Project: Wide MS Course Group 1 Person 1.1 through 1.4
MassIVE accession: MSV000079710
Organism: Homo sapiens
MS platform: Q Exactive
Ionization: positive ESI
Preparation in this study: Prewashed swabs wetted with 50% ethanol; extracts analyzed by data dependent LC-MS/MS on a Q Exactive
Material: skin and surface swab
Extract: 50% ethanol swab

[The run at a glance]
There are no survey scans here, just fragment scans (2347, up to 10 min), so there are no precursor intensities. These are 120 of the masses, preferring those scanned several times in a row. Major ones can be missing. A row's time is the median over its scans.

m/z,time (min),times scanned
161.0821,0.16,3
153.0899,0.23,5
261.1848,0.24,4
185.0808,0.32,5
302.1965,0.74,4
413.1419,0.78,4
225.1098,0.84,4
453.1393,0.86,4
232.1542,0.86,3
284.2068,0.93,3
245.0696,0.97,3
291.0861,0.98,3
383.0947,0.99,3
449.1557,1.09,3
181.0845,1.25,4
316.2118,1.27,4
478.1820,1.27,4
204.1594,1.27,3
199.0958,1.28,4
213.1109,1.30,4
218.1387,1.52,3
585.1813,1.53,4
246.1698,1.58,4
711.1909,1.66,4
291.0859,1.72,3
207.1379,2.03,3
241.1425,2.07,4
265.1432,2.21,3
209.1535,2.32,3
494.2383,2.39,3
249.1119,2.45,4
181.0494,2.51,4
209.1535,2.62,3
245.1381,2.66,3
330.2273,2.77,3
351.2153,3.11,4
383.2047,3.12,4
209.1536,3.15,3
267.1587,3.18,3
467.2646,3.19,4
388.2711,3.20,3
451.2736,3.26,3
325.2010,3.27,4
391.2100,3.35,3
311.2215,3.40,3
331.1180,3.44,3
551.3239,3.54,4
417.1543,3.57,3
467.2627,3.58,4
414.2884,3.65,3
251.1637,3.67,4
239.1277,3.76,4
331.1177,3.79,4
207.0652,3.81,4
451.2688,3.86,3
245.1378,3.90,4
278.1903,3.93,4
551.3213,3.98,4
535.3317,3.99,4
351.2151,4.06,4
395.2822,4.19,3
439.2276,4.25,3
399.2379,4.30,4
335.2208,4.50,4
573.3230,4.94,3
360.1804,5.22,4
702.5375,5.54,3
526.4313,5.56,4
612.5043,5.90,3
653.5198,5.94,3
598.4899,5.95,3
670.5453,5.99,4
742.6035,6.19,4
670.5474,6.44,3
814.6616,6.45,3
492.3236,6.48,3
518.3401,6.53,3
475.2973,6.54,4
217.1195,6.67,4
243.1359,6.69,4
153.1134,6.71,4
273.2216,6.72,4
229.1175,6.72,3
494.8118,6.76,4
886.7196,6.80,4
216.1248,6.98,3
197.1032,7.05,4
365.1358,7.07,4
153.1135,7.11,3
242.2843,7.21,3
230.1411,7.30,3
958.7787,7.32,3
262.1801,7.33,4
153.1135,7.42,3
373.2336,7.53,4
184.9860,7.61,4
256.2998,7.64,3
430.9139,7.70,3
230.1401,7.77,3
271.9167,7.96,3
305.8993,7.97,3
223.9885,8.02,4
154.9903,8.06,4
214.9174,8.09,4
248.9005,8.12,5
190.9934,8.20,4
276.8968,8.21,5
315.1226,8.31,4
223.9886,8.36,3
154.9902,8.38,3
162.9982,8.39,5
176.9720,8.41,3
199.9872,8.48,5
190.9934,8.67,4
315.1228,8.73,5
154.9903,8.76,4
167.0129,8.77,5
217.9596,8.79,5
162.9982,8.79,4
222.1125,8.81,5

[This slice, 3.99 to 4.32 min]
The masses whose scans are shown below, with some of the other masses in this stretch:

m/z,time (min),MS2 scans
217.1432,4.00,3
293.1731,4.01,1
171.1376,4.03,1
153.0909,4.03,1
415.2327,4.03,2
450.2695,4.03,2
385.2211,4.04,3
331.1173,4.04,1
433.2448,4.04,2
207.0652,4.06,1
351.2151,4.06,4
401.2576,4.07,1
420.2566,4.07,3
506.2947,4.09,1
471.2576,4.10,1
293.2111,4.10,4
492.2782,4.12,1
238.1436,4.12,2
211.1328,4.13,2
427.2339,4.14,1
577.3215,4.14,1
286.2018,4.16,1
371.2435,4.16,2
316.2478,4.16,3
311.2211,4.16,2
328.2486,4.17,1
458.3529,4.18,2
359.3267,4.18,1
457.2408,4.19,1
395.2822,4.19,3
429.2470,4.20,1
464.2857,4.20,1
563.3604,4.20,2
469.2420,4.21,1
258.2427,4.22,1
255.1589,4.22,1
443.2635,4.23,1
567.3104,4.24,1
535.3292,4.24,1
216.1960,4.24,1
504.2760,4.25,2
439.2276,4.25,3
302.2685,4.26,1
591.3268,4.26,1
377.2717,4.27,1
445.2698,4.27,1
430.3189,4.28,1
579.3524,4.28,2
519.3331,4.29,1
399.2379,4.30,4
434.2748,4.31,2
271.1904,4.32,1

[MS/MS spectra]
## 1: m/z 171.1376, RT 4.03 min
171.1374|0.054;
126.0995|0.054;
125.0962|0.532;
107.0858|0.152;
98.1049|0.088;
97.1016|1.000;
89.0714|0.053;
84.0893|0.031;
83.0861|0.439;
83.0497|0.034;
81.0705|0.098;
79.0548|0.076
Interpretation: Ion formula C10H19O2+; adduct and structure open. (p = 1.00). Class: Fatty Acyls. May be an in-source fragment.
Peak assignments: 79.0548 = C6H7+ | 81.0705 = C6H9+ | 83.0861 = C6H11+ | 97.1016 = C7H13+ | 107.0858 = C8H11+ | 171.1374 = C10H19O2+ (precursor)

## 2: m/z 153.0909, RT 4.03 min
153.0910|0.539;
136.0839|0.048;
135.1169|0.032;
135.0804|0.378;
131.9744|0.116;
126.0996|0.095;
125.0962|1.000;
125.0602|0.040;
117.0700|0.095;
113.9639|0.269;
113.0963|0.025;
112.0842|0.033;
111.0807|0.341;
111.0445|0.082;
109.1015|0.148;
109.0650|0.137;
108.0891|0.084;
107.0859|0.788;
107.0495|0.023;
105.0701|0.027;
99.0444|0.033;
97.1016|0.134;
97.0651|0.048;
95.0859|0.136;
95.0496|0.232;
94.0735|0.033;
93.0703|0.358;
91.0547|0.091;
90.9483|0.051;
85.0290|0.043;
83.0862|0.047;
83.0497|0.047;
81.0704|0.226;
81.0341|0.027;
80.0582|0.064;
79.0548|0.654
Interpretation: Ion formula C9H13O2+; adduct and structure open. May be an in-source fragment. (p = 1.00).
Peak assignments: 79.0548 = C6H7+ | 81.0704 = C6H9+ | 83.0497 = C5H7O+ | 83.0862 = C6H11+ | 85.0290 = C4H5O2+ | 91.0547 = C7H7+ | 93.0703 = C7H9+ | 95.0496 = C6H7O+ | 95.0859 = C7H11+ | 97.0651 = C6H9O+ | 97.1016 = C7H13+ | 107.0859 = C8H11+ | 109.0650 = C7H9O+ | 109.1015 = C8H13+ | 111.0445 = C6H7O2+ | 111.0807 = C7H11O+ | 117.0700 = C9H9+ | 153.0910 = C9H13O2+ (precursor)

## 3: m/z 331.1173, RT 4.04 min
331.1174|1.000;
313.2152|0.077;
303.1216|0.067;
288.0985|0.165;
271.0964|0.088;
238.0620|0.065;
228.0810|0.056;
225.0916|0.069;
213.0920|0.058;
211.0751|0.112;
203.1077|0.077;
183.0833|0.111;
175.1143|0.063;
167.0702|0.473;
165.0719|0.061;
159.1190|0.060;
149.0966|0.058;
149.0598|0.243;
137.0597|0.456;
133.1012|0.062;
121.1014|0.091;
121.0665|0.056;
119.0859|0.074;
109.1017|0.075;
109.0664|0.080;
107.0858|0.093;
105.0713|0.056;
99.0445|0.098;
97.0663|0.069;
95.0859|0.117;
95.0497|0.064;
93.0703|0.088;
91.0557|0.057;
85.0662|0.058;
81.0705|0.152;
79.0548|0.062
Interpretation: Likely formula C18H18O6 ([M+H]+, ion C18H19O6+). (p = 0.81).
Peak assignments: 79.0548 = C6H7+ | 81.0705 = C6H9+ | 93.0703 = C7H9+ | 95.0497 = C6H7O+ | 95.0859 = C7H11+ | 99.0445 = C5H7O2+ | 107.0858 = C8H11+ | 109.1017 = C8H13+ | 119.0859 = C9H11+ | 121.1014 = C9H13+ | 133.1012 = C10H13+ | 137.0597 = C8H9O2+ | 149.0598 = C9H9O2+ | 149.0966 = C10H13O+ | 167.0702 = C9H11O3+ | 203.1077 = C13H15O2+ | 211.0751 = C14H11O2+ | 213.0920 = C14H13O2+ | 225.0916 = C15H13O2+ | 238.0620 = C15H10O3+• | 271.0964 = C16H15O4+ | 288.0985 = C16H16O5+• | 331.1174 = C18H19O6+ (precursor)

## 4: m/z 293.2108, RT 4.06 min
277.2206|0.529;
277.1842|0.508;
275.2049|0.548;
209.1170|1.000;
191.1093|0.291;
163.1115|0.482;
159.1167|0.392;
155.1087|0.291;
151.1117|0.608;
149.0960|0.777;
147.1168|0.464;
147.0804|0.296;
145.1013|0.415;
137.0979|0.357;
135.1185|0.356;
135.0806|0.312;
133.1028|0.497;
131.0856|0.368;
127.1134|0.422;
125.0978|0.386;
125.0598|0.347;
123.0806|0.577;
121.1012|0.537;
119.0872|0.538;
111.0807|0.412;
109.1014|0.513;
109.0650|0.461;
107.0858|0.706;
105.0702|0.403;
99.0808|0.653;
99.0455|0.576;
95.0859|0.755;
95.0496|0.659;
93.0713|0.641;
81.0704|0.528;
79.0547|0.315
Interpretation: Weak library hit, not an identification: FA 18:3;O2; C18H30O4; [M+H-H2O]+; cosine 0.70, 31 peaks. Formula candidates: C18H29O3+ 0.36. By mass alone: 159.1167 C12H15+, 147.1168 C11H15+, 145.1013 C11H13+, 131.0856 C10H11+, 125.0598 C7H9O2+, 121.1012 C9H13+, 111.0807 C7H11O+, 109.1014 C8H13+, 109.0650 C7H9O+, 107.0858 C8H11+, 105.0702 C8H9+, 99.0808 C6H11O+, 95.0859 C7H11+, 95.0496 C6H7O+, 81.0704 C6H9+, 79.0547 C6H7+.

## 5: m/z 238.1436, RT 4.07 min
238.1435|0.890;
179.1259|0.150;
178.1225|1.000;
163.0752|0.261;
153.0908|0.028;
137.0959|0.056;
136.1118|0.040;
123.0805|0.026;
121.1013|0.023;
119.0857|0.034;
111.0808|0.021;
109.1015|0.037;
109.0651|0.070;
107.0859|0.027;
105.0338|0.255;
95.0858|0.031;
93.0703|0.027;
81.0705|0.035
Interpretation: Ion formula C13H20NO3+; adduct and structure open. (p = 1.00).
Peak assignments: 105.0338 = C7H5O+ | 109.0651 = C7H9O+ | 136.1118 = C9H14N+ | 137.0959 = C9H13O+ | 163.0752 = C10H11O2+ | 178.1225 = C11H16NO+ | 238.1435 = C13H20NO3+ (precursor)

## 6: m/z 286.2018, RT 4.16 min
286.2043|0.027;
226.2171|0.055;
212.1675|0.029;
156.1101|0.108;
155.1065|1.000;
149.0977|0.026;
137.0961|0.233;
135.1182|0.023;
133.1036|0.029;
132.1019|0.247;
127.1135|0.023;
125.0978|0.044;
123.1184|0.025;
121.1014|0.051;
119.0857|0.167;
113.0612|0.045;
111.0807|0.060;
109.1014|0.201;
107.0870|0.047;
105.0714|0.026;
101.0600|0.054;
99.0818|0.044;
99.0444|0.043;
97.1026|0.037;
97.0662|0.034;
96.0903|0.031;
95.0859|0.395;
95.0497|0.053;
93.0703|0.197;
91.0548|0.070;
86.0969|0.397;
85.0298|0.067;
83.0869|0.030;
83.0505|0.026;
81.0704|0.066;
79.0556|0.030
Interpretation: Ion formula C15H28NO4+; adduct and structure open. (p = 1.00). Class: Carboxylic acids and derivatives.
Peak assignments: 81.0704 = C6H9+ | 86.0969 = C5H12N+ | 91.0548 = C7H7+ | 93.0703 = C7H9+ | 95.0497 = C6H7O+ | 95.0859 = C7H11+ | 99.0444 = C5H7O2+ | 101.0600 = C5H9O2+ | 109.1014 = C8H13+ | 111.0807 = C7H11O+ | 119.0857 = C9H11+ | 121.1014 = C9H13+ | 132.1019 = C6H14NO2+ | 137.0961 = C9H13O+ | 155.1065 = C9H15O2+ | 286.2043 = C15H28NO4+ (precursor)

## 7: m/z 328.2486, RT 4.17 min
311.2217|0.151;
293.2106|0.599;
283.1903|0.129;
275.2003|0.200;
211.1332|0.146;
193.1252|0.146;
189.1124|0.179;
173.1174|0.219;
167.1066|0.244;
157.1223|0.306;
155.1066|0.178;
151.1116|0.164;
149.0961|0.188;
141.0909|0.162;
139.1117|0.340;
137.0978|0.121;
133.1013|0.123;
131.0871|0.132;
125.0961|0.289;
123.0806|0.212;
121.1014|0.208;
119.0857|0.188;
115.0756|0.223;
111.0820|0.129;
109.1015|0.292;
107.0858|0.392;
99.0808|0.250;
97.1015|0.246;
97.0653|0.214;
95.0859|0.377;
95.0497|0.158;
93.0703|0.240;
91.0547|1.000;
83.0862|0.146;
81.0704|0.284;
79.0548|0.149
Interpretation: Ion formula C18H34NO4+; adduct and structure open. (p = 0.99).
Peak assignments: 79.0548 = C6H7+ | 81.0704 = C6H9+ | 83.0862 = C6H11+ | 91.0547 = C7H7+ | 93.0703 = C7H9+ | 95.0497 = C6H7O+ | 95.0859 = C7H11+ | 97.0653 = C6H9O+ | 97.1015 = C7H13+ | 99.0808 = C6H11O+ | 107.0858 = C8H11+ | 109.1015 = C8H13+ | 115.0756 = C6H11O2+ | 119.0857 = C9H11+ | 121.1014 = C9H13+ | 133.1013 = C10H13+ | 139.1117 = C9H15O+ | 141.0909 = C8H13O2+ | 149.0961 = C10H13O+ | 151.1116 = C10H15O+ | 155.1066 = C9H15O2+ | 157.1223 = C9H17O2+ | 167.1066 = C10H15O2+ | 173.1174 = C9H17O3+ | 189.1124 = C9H17O4+ | 211.1332 = C12H19O3+ | 275.2003 = C18H27O2+ | 283.1903 = C16H27O4+ | 293.2106 = C18H29O3+ | 311.2217 = C18H31O4+

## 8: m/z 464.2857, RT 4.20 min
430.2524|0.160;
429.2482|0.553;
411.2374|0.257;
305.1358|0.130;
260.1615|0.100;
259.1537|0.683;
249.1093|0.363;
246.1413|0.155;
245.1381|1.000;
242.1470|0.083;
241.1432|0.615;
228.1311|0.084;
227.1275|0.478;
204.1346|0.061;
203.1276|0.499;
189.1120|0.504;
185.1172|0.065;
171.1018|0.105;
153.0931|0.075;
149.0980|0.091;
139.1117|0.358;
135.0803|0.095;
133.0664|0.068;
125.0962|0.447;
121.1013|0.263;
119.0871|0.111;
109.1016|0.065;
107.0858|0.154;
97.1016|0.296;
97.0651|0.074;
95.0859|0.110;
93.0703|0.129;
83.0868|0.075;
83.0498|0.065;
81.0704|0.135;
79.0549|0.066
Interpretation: Tentative composition C22H42NO9+.
Peak assignments: 79.0549 = C6H7+ | 81.0704 = C6H9+ | 83.0498 = C5H7O+ | 93.0703 = C7H9+ | 95.0859 = C7H11+ | 97.0651 = C6H9O+ | 97.1016 = C7H13+ | 107.0858 = C8H11+ | 109.1016 = C8H13+ | 121.1013 = C9H13+ | 139.1117 = C9H15O+ | 171.1018 = C9H15O3+ | 185.1172 = C10H17O3+ | 189.1120 = C9H17O4+ | 203.1276 = C10H19O4+ | 227.1275 = C12H19O4+ | 241.1432 = C13H21O4+ | 245.1381 = C12H21O5+ | 259.1537 = C13H23O5+ | 411.2374 = C22H35O7+ | 429.2482 = C22H37O8+

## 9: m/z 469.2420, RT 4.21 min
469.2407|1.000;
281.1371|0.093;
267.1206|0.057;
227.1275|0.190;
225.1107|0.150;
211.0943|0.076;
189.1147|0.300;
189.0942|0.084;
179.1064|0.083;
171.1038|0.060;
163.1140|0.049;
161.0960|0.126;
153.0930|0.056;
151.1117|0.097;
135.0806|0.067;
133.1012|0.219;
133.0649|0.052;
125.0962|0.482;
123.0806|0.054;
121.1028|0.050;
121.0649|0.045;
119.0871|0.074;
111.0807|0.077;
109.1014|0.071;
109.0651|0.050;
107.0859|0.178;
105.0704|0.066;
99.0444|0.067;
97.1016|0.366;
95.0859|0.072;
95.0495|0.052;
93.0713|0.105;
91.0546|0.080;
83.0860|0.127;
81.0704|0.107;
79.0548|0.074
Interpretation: Tentative composition C22H38NaO9+.
Peak assignments: 79.0548 = C6H7+ | 81.0704 = C6H9+ | 83.0860 = C6H11+ | 91.0546 = C7H7+ | 95.0495 = C6H7O+ | 95.0859 = C7H11+ | 97.1016 = C7H13+ | 99.0444 = C5H7O2+ | 105.0704 = C8H9+ | 107.0859 = C8H11+ | 109.0651 = C7H9O+ | 109.1014 = C8H13+ | 111.0807 = C7H11O+ | 121.0649 = C8H9O+ | 133.0649 = C9H9O+ | 133.1012 = C10H13+ | 151.1117 = C10H15O+ | 161.0960 = C11H13O+ | 179.1064 = C11H15O2+ | 211.0943 = C9H16NaO4+ | 225.1107 = C10H18NaO4+ | 227.1275 = C12H19O4+ | 267.1206 = C12H20NaO5+ | 281.1371 = C13H22NaO5+ | 469.2407 = C22H38NaO9+ (precursor)

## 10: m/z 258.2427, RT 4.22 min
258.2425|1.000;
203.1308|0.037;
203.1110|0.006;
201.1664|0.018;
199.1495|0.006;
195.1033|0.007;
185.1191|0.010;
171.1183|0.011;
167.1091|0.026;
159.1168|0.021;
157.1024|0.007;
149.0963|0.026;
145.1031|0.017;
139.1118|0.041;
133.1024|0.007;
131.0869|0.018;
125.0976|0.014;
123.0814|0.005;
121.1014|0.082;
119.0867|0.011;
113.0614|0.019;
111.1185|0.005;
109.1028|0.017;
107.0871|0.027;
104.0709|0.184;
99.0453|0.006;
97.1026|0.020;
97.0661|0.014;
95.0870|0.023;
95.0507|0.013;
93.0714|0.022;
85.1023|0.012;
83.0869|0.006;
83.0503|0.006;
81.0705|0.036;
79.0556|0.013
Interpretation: Tentative composition C15H32NO2+. This spectrum alone may not be enough to confirm it. (p = 0.58).
Peak assignments: 81.0705 = C6H9+ | 104.0709 = C4H10NO2+ | 121.1014 = C9H13+ | 139.1118 = C9H15O+ | 258.2425 = C15H32NO2+ (precursor)

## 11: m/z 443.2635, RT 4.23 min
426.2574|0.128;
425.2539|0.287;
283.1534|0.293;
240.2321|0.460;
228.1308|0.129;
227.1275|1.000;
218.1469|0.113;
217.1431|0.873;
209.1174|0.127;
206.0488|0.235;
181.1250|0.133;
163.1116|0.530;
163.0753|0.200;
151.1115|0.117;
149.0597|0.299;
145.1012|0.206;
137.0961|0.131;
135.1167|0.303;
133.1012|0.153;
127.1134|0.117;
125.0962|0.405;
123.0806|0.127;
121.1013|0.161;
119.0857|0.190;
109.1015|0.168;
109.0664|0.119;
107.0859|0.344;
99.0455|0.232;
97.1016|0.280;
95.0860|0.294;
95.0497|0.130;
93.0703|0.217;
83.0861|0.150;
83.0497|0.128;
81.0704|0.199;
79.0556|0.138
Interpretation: Likely formula C23H38O8 ([M+H]+, ion C23H39O8+). (p = 0.80).
Peak assignments: 81.0704 = C6H9+ | 83.0497 = C5H7O+ | 83.0861 = C6H11+ | 93.0703 = C7H9+ | 95.0497 = C6H7O+ | 95.0860 = C7H11+ | 97.1016 = C7H13+ | 107.0859 = C8H11+ | 109.1015 = C8H13+ | 119.0857 = C9H11+ | 121.1013 = C9H13+ | 133.1012 = C10H13+ | 135.1167 = C10H15+ | 137.0961 = C9H13O+ | 145.1012 = C11H13+ | 149.0597 = C9H9O2+ | 151.1115 = C10H15O+ | 163.0753 = C10H11O2+ | 163.1116 = C11H15O+ | 209.1174 = C12H17O3+ | 217.1431 = C11H21O4+ | 227.1275 = C12H19O4+ | 283.1534 = C15H23O5+ | 425.2539 = C23H37O7+

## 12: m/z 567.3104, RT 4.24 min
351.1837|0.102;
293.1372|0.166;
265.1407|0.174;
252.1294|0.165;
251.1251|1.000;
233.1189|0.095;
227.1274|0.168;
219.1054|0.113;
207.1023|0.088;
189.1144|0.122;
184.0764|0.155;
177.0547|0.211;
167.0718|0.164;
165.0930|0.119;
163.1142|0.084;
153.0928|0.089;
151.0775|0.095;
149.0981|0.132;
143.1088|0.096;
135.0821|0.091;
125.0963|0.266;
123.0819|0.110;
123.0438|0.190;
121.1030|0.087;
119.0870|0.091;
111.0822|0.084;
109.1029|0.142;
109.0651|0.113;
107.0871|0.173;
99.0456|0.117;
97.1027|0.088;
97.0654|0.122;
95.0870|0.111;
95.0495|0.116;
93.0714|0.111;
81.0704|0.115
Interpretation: By mass alone: 109.0651 C7H9O+, 97.0654 C6H9O+, 95.0495 C6H7O+, 81.0704 C6H9+.

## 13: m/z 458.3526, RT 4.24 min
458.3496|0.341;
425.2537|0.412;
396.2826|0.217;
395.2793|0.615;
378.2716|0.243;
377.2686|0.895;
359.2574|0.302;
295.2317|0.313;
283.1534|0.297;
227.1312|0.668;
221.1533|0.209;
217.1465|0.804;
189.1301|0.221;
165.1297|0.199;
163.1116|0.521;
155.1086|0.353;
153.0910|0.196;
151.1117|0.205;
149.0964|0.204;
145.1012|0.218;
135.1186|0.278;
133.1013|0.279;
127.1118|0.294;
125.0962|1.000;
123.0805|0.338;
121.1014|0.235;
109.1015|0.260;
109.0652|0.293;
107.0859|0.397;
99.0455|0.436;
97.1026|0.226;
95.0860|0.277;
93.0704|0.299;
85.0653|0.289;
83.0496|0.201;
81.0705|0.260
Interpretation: By mass alone: 149.0964 C10H13O+, 145.1012 C11H13+, 133.1013 C10H13+, 127.1118 C8H15O+, 121.1014 C9H13+, 109.1015 C8H13+, 109.0652 C7H9O+, 107.0859 C8H11+, 95.0860 C7H11+, 93.0704 C7H9+, 85.0653 C5H9O+, 83.0496 C5H7O+, 81.0705 C6H9+.

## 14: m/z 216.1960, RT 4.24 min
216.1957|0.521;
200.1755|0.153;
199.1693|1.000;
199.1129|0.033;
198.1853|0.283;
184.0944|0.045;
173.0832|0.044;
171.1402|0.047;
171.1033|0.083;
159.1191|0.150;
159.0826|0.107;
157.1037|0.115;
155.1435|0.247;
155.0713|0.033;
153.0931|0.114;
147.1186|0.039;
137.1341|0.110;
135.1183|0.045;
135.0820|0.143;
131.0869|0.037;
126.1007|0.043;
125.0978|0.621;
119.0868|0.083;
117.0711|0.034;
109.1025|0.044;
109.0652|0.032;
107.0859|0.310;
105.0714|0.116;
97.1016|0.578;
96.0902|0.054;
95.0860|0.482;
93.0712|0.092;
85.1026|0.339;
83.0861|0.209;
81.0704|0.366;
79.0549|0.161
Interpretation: Likely formula C12H25NO2 ([M+H]+, ion C12H26NO2+). (p = 0.97). Class: Organonitrogen compounds.
Structure candidates for C12H25NO2 [M+H]+, most likely first: 0.46 NAE 10:0, CCCCCCCCCC(=O)NCCO | 0.06 2-aminoethyl decanoate, CCCCCCCCCC(=O)OCCN | 0.48 something else
Peak assignments: 79.0549 = C6H7+ | 81.0704 = C6H9+ | 83.0861 = C6H11+ | 95.0860 = C7H11+ | 97.1016 = C7H13+ | 107.0859 = C8H11+ | 155.1435 = C10H19O+ | 198.1853 = C12H24NO+ | 199.1693 = C12H23O2+ | 216.1957 = C12H26NO2+ (precursor)

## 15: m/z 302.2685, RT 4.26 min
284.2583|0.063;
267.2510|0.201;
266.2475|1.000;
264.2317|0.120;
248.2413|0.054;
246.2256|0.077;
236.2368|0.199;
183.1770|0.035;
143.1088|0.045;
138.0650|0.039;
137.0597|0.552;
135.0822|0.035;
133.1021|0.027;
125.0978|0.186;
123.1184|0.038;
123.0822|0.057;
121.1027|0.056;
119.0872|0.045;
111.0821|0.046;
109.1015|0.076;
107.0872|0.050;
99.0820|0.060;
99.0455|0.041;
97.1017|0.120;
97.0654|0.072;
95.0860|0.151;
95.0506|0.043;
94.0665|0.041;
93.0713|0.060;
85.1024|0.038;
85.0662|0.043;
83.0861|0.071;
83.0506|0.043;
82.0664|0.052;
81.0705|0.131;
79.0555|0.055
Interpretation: Likely formula C17H35NO3 ([M+H]+, ion C17H36NO3+). (p = 0.95).
Peak assignments: 81.0705 = C6H9+ | 83.0861 = C6H11+ | 95.0860 = C7H11+ | 97.0654 = C6H9O+ | 97.1017 = C7H13+ | 109.1015 = C8H13+ | 236.2368 = C16H30N+ | 266.2475 = C17H32NO+ | 284.2583 = C17H34NO2+

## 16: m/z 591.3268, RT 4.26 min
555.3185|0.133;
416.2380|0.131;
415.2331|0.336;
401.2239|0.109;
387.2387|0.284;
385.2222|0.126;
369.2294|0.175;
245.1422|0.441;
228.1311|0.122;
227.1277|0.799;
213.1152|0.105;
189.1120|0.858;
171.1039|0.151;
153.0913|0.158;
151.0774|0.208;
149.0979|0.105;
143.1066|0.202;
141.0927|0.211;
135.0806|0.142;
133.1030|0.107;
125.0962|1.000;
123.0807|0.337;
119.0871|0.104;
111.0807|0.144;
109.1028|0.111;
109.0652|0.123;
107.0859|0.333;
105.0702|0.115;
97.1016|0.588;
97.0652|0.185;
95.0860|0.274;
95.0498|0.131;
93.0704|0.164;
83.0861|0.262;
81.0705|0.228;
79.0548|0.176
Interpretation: Formula candidates: C31H47N2O9+ 0.34. By mass alone: 111.0807 C7H11O+, 109.0652 C7H9O+, 107.0859 C8H11+, 105.0702 C8H9+, 97.1016 C7H13+, 97.0652 C6H9O+, 95.0860 C7H11+, 95.0498 C6H7O+, 93.0704 C7H9+, 83.0861 C6H11+, 81.0705 C6H9+, 79.0548 C6H7+.

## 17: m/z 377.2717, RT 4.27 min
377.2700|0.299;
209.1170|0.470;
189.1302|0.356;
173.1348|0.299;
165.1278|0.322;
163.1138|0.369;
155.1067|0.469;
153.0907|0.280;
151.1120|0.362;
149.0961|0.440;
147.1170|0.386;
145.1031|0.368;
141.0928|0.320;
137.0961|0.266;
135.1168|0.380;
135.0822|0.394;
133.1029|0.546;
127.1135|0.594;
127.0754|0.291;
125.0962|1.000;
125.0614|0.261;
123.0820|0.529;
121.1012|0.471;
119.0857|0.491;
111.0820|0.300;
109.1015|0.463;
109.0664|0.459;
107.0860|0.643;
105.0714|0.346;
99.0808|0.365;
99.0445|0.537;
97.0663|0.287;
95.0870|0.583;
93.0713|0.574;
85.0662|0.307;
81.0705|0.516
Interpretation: By mass alone: 165.1278 C11H17O+, 151.1120 C10H15O+, 147.1170 C11H15+, 137.0961 C9H13O+, 135.1168 C10H15+, 127.0754 C7H11O2+, 121.1012 C9H13+, 119.0857 C9H11+, 109.1015 C8H13+, 107.0860 C8H11+, 99.0808 C6H11O+, 99.0445 C5H7O2+, 81.0705 C6H9+.

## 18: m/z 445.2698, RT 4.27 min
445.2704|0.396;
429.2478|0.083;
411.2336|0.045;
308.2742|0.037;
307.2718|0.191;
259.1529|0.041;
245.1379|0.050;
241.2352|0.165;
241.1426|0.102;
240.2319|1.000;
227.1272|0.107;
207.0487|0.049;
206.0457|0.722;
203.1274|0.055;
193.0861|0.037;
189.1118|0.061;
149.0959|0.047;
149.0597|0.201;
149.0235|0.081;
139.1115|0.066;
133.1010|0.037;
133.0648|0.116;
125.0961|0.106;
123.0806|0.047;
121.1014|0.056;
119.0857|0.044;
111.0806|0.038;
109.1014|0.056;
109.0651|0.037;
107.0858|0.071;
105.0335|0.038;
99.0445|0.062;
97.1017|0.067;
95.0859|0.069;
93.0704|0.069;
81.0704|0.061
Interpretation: [M+Na]+ of C20H42N2O5S; probably CCCCCCCCCCCC(=O)NCCC[N+](C)(C)CC(O)CS(=O)(=O)[O-] or a near isomer. (p = 0.71).
Peak assignments: 81.0704 = C6H9+ | 93.0704 = C7H9+ | 95.0859 = C7H11+ | 97.1017 = C7H13+ | 99.0445 = C5H7O2+ | 107.0858 = C8H11+ | 109.1014 = C8H13+ | 119.0857 = C9H11+ | 121.1014 = C9H13+ | 133.0648 = C9H9O+ | 139.1115 = C9H15O+ | 149.0235 = C8H5O3+ | 149.0597 = C9H9O2+ | 149.0959 = C10H13O+ | 189.1118 = C9H17O4+ | 203.1274 = C10H19O4+ | 227.1272 = C12H19O4+ | 240.2319 = C15H30NO+ | 241.1426 = C13H21O4+ | 245.1379 = C12H21O5+ | 307.2718 = C17H36N2NaO+ | 445.2704 = C20H42N2NaO5S+ (precursor)

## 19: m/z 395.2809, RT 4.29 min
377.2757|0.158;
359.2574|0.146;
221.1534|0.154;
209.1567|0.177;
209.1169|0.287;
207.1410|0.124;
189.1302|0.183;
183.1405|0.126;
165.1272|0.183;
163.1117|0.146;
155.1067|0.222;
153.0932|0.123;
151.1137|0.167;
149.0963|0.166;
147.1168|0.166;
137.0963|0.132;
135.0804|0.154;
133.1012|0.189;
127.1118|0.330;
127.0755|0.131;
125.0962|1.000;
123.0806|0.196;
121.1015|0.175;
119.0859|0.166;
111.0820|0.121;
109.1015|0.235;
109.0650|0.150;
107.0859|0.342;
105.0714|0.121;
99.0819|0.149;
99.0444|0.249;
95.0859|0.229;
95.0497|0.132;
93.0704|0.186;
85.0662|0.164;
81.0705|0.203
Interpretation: Ion formula C23H39O5+; adduct and structure open. (p = 0.98).
Peak assignments: 81.0705 = C6H9+ | 93.0704 = C7H9+ | 95.0497 = C6H7O+ | 95.0859 = C7H11+ | 99.0444 = C5H7O2+ | 107.0859 = C8H11+ | 109.0650 = C7H9O+ | 109.1015 = C8H13+ | 119.0859 = C9H11+ | 121.1015 = C9H13+ | 127.0755 = C7H11O2+ | 127.1118 = C8H15O+ | 133.1012 = C10H13+ | 137.0963 = C9H13O+ | 147.1168 = C11H15+ | 149.0963 = C10H13O+ | 155.1067 = C9H15O2+ | 163.1117 = C11H15O+ | 165.1272 = C11H17O+ | 209.1169 = C12H17O3+ | 221.1534 = C14H21O2+ | 359.2574 = C23H35O3+

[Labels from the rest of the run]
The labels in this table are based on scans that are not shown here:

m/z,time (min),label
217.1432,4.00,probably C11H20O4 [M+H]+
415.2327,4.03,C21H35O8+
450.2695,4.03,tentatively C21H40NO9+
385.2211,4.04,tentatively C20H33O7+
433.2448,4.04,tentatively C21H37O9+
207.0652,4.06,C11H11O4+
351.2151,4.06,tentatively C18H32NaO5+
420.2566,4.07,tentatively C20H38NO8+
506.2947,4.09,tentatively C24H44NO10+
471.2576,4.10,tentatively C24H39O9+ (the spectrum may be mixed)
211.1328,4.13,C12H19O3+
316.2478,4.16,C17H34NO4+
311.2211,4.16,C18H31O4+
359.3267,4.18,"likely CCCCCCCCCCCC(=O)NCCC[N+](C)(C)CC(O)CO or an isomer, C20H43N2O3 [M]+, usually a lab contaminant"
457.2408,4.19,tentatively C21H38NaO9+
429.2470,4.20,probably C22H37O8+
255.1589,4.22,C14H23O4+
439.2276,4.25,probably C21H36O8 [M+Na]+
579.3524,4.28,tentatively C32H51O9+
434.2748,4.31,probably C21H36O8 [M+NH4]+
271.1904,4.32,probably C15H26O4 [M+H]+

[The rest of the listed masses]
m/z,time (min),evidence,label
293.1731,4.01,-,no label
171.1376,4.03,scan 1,C10H19O2+
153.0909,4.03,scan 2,C9H13O2+
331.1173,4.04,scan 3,probably C18H18O6 [M+H]+
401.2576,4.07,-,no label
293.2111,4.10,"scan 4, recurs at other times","no label (perhaps background, or a peak's tail)"
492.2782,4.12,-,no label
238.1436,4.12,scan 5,C13H20NO3+
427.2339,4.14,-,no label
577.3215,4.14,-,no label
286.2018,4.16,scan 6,C15H28NO4+
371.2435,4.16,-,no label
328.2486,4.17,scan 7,C18H34NO4+
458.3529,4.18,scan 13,no label
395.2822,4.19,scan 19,C23H39O5+
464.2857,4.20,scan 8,tentatively C22H42NO9+
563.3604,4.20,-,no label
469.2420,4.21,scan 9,tentatively C22H38NaO9+
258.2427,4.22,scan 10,tentatively C15H32NO2+
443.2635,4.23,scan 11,probably C23H38O8 [M+H]+
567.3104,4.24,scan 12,no label
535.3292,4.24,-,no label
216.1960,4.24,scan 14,probably C12H25NO2 [M+H]+
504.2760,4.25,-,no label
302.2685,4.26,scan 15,probably C17H35NO3 [M+H]+
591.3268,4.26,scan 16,no label
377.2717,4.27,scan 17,no label
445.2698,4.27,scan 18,"likely CCCCCCCCCCCC(=O)NCCC[N+](C)(C)CC(O)CS(=O)(=O)[O-] or an isomer, C20H42N2O5S [M+Na]+, usually a lab contaminant"
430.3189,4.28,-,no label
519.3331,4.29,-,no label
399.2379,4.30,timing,probably [M+H-H2O]+ of the molecule that gives 434.2748 (C21H36O8)

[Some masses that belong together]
- At 4.31 min, 2 masses probably come from one molecule, C21H36O8: 434.2748 [M+NH4]+ and 399.2379 [M+H-H2O]+.